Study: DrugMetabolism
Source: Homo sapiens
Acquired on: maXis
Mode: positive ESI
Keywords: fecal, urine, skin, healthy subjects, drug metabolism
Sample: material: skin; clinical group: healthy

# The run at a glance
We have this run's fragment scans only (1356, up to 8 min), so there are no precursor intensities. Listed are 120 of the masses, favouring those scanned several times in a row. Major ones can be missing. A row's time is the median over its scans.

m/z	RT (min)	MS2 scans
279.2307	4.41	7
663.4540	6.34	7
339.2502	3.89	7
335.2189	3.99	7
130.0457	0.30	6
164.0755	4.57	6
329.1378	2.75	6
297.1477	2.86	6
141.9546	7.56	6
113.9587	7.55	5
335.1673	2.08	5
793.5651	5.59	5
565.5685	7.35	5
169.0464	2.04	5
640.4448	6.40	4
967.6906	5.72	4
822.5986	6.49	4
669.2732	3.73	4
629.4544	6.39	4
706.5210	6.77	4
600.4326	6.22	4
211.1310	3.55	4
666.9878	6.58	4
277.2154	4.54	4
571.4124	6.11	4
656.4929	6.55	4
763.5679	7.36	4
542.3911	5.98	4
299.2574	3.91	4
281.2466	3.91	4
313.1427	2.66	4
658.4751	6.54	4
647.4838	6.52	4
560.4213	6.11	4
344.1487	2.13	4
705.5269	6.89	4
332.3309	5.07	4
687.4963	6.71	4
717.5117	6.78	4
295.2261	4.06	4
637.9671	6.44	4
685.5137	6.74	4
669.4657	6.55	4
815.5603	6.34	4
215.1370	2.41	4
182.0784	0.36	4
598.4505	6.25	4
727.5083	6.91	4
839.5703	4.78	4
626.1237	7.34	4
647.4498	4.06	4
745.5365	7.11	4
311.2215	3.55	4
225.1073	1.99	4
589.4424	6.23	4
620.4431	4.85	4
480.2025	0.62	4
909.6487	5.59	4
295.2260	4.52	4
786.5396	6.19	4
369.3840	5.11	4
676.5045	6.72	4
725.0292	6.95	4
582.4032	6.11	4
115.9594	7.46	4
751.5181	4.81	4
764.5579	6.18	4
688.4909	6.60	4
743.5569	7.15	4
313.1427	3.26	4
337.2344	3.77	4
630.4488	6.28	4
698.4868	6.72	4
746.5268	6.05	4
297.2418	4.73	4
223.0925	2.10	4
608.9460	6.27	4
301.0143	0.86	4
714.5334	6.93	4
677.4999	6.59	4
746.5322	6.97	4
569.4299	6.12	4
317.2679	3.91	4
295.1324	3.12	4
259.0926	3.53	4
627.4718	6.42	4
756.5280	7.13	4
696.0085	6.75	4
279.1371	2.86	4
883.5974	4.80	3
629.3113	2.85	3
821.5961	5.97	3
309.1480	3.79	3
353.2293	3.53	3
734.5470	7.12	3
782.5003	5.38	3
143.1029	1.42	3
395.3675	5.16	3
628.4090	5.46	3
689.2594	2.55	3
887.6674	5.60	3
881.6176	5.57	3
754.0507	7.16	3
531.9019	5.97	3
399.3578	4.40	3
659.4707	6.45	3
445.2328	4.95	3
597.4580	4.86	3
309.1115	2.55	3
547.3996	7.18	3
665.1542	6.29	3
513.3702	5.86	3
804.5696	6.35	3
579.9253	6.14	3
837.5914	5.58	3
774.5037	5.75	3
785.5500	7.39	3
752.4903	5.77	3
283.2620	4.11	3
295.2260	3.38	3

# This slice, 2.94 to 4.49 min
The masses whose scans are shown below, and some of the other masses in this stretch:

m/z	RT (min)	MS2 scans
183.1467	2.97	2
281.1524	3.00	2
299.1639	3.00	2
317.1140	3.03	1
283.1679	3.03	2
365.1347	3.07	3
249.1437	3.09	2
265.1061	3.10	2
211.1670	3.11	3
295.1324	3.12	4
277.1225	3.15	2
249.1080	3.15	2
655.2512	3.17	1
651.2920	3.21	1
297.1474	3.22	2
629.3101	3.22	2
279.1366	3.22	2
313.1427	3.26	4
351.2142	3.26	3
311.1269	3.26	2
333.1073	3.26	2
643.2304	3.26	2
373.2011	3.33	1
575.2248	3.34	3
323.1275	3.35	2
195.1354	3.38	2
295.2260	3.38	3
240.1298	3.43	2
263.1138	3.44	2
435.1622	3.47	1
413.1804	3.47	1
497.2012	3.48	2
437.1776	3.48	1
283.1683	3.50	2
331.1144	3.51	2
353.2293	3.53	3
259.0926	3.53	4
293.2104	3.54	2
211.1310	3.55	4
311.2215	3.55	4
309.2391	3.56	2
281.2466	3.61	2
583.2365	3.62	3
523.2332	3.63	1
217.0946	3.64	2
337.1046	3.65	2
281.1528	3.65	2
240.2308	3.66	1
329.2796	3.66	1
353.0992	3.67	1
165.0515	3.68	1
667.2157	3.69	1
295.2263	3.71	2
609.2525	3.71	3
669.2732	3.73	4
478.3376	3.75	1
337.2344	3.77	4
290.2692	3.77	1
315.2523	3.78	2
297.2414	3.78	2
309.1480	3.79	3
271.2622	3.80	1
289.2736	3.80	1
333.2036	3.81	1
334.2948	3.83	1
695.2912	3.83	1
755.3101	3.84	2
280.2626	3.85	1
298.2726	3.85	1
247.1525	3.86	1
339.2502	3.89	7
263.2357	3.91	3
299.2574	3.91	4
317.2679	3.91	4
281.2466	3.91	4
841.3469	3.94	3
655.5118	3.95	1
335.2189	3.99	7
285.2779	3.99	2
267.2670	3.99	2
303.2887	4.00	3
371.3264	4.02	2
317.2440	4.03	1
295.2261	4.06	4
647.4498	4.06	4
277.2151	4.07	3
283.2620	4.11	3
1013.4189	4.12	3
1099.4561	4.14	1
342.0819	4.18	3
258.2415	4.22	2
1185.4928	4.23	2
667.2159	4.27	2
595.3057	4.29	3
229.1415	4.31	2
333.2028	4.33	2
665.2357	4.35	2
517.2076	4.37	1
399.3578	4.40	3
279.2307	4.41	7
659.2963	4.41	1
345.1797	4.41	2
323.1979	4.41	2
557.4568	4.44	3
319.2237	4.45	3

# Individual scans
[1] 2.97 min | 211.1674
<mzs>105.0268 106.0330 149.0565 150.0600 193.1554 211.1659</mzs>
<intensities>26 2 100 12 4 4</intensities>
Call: The ion is C13H23O2+. This scan alone may not settle the call. Some main peaks are unassigned, so the spectrum may be mixed.

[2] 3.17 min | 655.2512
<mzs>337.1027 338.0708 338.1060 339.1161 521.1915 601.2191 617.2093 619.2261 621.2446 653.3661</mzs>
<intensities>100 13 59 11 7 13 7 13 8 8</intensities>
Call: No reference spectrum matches. No confident formula. Mass differences fit 2 H2O to 619.2261, 3 H2O to 601.2191.

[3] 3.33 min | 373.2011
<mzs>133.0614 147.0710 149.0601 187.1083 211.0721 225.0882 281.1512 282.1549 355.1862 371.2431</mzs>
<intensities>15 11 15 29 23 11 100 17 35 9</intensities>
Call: Best ion formula, uncertain: C22H29O5+. Confidence 0.84.
Peak formulas, by exact mass:
  149.0601: C9H9O2+
  225.0882: C15H13O2+
  281.1512: C19H21O2+ (loss of C3H8O3)
  355.1862: C22H27O4+ (loss of H2O)

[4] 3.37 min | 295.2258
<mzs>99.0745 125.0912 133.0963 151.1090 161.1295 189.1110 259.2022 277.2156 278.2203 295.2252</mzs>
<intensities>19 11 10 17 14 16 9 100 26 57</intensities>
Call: Likely formula C18H30O3 ([M+H]+, ion C18H31O3+).

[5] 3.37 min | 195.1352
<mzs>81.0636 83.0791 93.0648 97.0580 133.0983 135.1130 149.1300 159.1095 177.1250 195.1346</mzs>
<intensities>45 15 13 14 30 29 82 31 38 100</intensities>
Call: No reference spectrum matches. No confident formula. Mass differences fit H2O to 177.1250, CH2O2 to 149.1300, C2H4O2 to 135.1130.

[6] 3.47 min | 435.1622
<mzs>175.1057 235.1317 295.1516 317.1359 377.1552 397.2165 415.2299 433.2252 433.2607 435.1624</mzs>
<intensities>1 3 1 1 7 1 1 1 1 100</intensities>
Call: Best ion formula, uncertain: C20H28NaO9+. This scan alone may not settle the call. Confidence 0.76.

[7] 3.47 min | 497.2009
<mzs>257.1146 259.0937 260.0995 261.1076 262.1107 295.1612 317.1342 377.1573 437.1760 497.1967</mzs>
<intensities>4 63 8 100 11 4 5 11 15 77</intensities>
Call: Best ion formula, uncertain: C22H34NaO11+. This scan alone may not settle the call. Confidence 0.72.
Peak formulas, by exact mass:
  261.1076: C13H18NaO4+
  317.1342: C16H22NaO5+
  437.1760: C20H30NaO9+ (loss of C2H4O2)
  497.1967: precursor

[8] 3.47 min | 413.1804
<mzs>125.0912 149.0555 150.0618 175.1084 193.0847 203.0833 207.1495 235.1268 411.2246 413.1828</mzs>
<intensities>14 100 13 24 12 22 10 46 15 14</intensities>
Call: Best ion formula, uncertain: C20H29O9+. This scan alone may not settle the call. Some main peaks are unassigned, so the spectrum may be mixed.

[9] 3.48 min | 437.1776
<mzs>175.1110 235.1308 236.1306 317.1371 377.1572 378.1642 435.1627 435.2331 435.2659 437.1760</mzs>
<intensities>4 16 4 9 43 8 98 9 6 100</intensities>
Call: Likely formula C20H30O9 ([M+Na]+, ion C20H30NaO9+).

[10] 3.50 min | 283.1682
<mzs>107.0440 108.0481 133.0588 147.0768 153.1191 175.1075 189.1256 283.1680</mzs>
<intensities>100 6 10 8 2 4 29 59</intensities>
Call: Best ion formula, uncertain: C19H23O2+. This scan alone may not settle the call. Some main peaks are unassigned, so the spectrum may be mixed.

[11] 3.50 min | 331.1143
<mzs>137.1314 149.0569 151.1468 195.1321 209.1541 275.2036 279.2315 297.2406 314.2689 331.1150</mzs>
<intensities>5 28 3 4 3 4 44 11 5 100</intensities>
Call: Best ion formula, uncertain: C18H19O6+. This scan alone may not settle the call.

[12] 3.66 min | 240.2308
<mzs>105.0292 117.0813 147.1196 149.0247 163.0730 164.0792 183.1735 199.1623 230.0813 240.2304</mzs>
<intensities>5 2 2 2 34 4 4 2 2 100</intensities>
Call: Best ion formula, uncertain: C15H30NO+. May be an in-source fragment.

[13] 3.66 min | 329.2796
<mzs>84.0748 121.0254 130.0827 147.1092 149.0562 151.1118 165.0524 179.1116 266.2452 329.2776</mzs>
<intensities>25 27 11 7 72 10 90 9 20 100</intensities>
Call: The ion is C18H37N2O3+. Some main peaks are unassigned, so the spectrum may be mixed.

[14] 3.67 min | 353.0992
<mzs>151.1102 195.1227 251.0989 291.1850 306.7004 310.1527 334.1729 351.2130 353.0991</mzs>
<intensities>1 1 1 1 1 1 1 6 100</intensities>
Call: The ion is C18H18NaO6+. This ion alone may not settle the call.

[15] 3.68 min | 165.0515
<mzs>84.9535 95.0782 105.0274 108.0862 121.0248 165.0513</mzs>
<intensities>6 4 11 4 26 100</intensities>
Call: Best ion formula, uncertain: C7H10NaO3+. This scan alone may not settle the call. Confidence 0.73.
Peak formulas, by exact mass:
  121.0248: C5H6NaO2+ (loss of C2H4O)
  165.0513: precursor

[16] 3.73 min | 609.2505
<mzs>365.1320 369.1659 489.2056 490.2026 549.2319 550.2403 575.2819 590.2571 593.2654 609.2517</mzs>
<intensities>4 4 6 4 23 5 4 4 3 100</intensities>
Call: Likely formula C28H42O13 ([M+Na]+, ion C28H42NaO13+). This scan alone may not settle the call. Confidence 0.90.
Peak formulas, by exact mass:
  369.1659: C20H26NaO5+
  609.2517: precursor

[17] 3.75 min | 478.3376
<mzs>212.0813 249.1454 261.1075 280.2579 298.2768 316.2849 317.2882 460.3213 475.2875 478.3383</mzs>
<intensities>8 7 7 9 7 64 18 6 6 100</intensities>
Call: A weak lead: HexCer 18:0;O2, C24H47NO8, [M+H]+. Confidence 0.52.
Peak formulas, by exact mass:
  249.1454: C15H21O3+
  316.2849: C18H38NO3+
  460.3213: C24H46NO7+ (loss of H2O)
  478.3383: precursor

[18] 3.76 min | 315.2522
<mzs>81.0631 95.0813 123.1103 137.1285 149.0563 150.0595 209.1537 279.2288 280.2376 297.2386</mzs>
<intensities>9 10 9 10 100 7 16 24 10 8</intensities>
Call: Best ion formula, uncertain: C18H35O4+. Some main peaks are unassigned, so the spectrum may be mixed.

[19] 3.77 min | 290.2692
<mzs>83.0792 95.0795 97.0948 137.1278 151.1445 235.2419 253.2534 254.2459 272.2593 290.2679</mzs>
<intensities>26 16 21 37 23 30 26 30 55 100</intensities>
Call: Best ion formula, uncertain: C16H36NO3+. Some main peaks are unassigned, so the spectrum may be mixed.

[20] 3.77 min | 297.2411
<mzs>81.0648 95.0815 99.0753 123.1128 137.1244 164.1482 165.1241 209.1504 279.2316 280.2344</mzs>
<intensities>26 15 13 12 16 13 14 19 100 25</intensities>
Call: The ion is C18H33O3+. Some main peaks are unassigned, so the spectrum may be mixed.

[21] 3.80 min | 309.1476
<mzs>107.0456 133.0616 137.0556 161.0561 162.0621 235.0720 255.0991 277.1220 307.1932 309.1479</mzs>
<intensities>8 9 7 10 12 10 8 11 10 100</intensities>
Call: The ion is C20H21O3+. This scan alone may not settle the call.

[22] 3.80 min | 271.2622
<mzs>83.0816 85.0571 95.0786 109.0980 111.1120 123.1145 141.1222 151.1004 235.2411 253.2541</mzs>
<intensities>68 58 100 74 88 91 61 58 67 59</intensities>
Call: Best ion formula, uncertain: C17H35O2+. Some main peaks are unassigned, so the spectrum may be mixed.

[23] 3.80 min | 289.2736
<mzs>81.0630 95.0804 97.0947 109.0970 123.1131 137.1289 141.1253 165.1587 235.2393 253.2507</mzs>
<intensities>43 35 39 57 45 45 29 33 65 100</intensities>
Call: Likely formula C17H36O3 ([M+H]+, ion C17H37O3+). Some main peaks are unassigned, so the spectrum may be mixed.

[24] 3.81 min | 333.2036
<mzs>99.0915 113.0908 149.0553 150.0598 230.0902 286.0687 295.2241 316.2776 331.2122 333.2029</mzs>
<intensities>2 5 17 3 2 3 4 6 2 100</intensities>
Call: Best ion formula, uncertain: C20H29O4+. This scan alone may not settle the call.

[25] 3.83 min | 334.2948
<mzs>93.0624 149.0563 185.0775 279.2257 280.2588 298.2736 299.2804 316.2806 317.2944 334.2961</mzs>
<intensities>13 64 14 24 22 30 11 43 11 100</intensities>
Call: Best ion formula, uncertain: C18H40NO4+.

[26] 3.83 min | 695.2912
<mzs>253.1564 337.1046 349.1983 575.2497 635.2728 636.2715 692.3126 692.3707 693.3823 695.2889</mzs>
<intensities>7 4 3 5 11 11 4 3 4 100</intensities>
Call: Best ion formula, uncertain: C32H48NaO15+. This scan alone may not settle the call. Confidence 0.80.
Peak formulas, by exact mass:
  635.2728: C32H43O13+
  695.2889: precursor

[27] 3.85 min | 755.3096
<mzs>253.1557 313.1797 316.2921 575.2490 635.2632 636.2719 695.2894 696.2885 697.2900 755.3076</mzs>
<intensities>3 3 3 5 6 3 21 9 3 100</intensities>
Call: Best ion formula, uncertain: C34H52NaO17+. Confidence 0.67.
Peak formulas, by exact mass:
  313.1797: C20H25O3+
  755.3076: precursor

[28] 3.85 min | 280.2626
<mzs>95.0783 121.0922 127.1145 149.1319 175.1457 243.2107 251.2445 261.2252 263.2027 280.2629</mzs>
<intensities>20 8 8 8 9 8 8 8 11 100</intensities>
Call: Best ion formula, uncertain: C18H34NO+. This scan alone may not settle the call.

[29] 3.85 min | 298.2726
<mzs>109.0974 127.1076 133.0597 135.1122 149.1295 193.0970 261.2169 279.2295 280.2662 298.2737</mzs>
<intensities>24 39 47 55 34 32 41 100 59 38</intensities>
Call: Best ion formula, uncertain: C18H36NO2+. Some main peaks are unassigned, so the spectrum may be mixed.

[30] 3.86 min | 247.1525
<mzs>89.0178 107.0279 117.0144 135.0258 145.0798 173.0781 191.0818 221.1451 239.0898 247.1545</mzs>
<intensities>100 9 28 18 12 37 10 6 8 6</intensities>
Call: Likely formula C12H22O5 ([M+H]+, ion C12H23O5+). Some main peaks are unassigned, so the spectrum may be mixed.

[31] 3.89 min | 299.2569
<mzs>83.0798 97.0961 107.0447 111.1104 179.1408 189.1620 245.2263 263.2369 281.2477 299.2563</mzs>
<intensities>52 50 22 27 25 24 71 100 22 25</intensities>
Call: Best ion formula, uncertain: C18H35O3+. Some main peaks are unassigned, so the spectrum may be mixed.

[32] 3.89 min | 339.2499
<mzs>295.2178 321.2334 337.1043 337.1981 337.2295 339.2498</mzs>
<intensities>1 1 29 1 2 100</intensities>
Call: Best ion formula, uncertain: C18H36NaO4+.

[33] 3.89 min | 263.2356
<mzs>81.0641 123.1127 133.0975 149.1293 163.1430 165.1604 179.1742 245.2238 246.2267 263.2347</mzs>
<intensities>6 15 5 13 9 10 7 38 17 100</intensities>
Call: The ion is C18H31O+.

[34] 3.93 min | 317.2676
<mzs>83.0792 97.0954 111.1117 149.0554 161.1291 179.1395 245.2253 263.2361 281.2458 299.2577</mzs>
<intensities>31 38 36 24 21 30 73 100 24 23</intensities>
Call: Best ion formula, uncertain: C18H37O4+. This ion alone may not settle the call. Some main peaks are unassigned, so the spectrum may be mixed.

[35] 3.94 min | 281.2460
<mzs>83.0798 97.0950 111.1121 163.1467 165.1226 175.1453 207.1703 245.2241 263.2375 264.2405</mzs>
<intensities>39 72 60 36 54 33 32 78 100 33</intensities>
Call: Best ion formula, uncertain: C18H33O2+. Some main peaks are unassigned, so the spectrum may be mixed.

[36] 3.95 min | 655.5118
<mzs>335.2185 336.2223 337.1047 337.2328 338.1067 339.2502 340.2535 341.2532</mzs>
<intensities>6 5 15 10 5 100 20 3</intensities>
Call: Best ion formula, uncertain: C36H72NaO8+. Confidence 0.86.

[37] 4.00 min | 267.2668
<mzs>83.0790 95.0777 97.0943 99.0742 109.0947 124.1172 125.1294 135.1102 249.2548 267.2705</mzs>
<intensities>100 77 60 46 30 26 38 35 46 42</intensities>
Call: The ion is C18H35O+. This scan alone may not settle the call. Some main peaks are unassigned, so the spectrum may be mixed.

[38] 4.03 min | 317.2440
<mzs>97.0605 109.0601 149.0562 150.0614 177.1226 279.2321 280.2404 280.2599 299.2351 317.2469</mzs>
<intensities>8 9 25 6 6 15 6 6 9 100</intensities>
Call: Best ion formula, uncertain: C21H33O2+. This scan alone may not settle the call.

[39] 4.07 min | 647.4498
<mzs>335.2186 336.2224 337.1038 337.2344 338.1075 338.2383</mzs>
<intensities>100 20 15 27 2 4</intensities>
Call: The ion is C36H64NaO8+. Confidence 0.98.

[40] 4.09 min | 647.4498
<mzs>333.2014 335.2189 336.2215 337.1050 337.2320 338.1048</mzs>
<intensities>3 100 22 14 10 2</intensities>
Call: The ion is C36H64NaO8+. Confidence 0.98.
Peak formulas, by exact mass:
  337.2320: C18H34NaO4+

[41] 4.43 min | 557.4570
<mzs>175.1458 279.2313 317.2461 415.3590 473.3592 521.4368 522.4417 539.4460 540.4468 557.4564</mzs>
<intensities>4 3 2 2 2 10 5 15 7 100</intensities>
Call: The ion is C36H61O4+. Confidence 0.98. Class: Fatty Acyls.
Peak formulas, by exact mass:
  175.1458: C13H19+
  279.2313: C18H31O2+
  317.2461: C21H33O2+
  415.3590: C28H47O2+
  473.3592: C30H49O4+ (loss of C6H12)
  521.4368: C36H57O2+ (loss of 2 H2O)
  539.4460: C36H59O3+ (loss of H2O)
  557.4564: precursor

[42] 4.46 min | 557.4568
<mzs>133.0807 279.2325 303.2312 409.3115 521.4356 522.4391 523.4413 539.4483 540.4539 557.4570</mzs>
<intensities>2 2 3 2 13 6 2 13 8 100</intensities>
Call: The ion is C36H61O4+. Confidence 0.98. Class: Fatty Acyls.
Peak formulas, by exact mass:
  279.2325: C18H31O2+
  303.2312: C20H31O2+
  521.4356: C36H57O2+ (loss of 2 H2O)
  539.4483: C36H59O3+ (loss of H2O)
  557.4570: precursor

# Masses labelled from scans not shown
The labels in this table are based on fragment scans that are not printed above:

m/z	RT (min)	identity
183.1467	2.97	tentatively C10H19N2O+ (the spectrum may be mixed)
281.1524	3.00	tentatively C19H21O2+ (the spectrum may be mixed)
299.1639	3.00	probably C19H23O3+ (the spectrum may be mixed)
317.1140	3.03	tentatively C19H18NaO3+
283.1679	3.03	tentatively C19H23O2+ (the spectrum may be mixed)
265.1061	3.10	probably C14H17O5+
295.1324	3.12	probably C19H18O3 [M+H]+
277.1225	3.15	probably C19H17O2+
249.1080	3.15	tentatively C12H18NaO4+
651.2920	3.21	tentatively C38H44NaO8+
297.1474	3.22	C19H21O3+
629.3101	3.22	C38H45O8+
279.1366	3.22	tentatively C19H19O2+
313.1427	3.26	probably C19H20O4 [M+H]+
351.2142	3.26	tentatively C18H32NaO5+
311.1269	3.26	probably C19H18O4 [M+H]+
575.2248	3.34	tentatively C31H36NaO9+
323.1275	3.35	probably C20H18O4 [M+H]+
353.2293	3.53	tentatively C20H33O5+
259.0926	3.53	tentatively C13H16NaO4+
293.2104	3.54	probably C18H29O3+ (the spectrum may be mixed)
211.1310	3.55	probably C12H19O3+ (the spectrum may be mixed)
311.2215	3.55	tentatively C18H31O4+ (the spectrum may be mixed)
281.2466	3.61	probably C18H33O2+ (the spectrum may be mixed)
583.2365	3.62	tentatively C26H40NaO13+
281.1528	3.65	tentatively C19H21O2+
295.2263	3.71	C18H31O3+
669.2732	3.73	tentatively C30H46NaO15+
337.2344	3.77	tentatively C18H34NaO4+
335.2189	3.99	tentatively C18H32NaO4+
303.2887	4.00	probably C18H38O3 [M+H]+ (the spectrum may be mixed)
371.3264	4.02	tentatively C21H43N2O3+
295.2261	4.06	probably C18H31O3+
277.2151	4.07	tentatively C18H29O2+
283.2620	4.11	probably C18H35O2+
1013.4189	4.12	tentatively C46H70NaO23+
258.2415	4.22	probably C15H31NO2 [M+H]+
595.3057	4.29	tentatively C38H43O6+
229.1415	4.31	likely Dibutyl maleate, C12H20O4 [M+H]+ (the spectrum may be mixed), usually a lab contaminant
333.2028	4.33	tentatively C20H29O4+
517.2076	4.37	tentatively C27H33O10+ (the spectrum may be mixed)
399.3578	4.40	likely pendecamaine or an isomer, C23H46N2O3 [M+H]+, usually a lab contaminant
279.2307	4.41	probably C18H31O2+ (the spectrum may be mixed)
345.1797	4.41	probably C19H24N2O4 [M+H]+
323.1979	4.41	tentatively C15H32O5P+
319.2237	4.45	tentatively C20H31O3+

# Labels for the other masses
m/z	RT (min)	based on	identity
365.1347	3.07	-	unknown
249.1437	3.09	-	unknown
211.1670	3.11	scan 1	probably C13H23O2+ (the spectrum may be mixed)
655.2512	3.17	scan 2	unknown
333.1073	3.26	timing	probably [M+Na]+ of the molecule that gives 311.1269 (C19H18O4)
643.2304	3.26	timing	probably [2M+Na]+ of the molecule that gives 311.1269 (C19H18O4)
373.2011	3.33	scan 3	tentatively C22H29O5+
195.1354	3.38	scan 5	unknown
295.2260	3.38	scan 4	probably C18H30O3 [M+H]+
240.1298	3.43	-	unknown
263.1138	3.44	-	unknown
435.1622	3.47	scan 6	tentatively C20H28NaO9+
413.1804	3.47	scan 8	tentatively C20H29O9+ (the spectrum may be mixed)
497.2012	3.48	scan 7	tentatively C22H34NaO11+
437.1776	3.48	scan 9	probably C20H30O9 [M+Na]+
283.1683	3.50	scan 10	tentatively C19H23O2+ (the spectrum may be mixed)
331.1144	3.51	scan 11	tentatively C18H19O6+
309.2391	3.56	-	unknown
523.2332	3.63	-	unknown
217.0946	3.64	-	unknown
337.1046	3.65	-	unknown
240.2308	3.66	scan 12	tentatively C15H30NO+
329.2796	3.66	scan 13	probably C18H37N2O3+ (the spectrum may be mixed)
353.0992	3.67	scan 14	probably C18H18NaO6+
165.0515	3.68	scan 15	tentatively C7H10NaO3+
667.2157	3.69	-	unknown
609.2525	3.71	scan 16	probably C28H42O13 [M+Na]+
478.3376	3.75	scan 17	tentatively HexCer 18:0;O2, C24H47NO8 [M+H]+
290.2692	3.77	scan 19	tentatively C16H36NO3+ (the spectrum may be mixed)
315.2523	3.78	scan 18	tentatively C18H35O4+ (the spectrum may be mixed)
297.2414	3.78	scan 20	probably C18H33O3+ (the spectrum may be mixed)
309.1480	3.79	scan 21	probably C20H21O3+
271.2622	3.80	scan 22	tentatively C17H35O2+ (the spectrum may be mixed)
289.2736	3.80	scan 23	probably C17H36O3 [M+H]+ (the spectrum may be mixed)
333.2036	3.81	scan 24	tentatively C20H29O4+
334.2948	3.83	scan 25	tentatively C18H40NO4+
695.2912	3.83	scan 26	tentatively C32H48NaO15+
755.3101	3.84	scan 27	tentatively C34H52NaO17+
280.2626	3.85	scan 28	tentatively C18H34NO+
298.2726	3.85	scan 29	tentatively C18H36NO2+ (the spectrum may be mixed)
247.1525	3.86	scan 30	probably C12H22O5 [M+H]+ (the spectrum may be mixed)
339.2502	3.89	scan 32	tentatively C18H36NaO4+
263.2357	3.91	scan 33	probably C18H31O+
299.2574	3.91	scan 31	tentatively C18H35O3+ (the spectrum may be mixed)
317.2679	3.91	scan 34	tentatively C18H37O4+ (the spectrum may be mixed)
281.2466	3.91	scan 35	tentatively C18H33O2+ (the spectrum may be mixed)
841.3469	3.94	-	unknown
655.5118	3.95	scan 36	tentatively C36H72NaO8+
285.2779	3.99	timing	probably [M+H-H2O]+ of the molecule that gives 303.2887 (C18H38O3)
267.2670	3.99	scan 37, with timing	probably [M+H-2H2O]+ of the molecule that gives 303.2887 (C18H38O3)
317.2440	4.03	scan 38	tentatively C21H33O2+
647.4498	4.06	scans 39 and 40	C36H64NaO8+
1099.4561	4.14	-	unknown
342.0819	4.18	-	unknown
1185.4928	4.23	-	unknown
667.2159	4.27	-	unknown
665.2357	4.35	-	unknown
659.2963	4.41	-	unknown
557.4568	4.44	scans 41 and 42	C36H61O4+

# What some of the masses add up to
- At 3.26 min, 3 masses probably come from one molecule, C19H18O4: 311.1269 [M+H]+, 333.1073 [M+Na]+ and 643.2304 [2M+Na]+.
- At 4.00 min, 3 masses probably come from one molecule, C18H38O3: 303.2887 [M+H]+, 285.2779 [M+H-H2O]+ and 267.2670 [M+H-2H2O]+.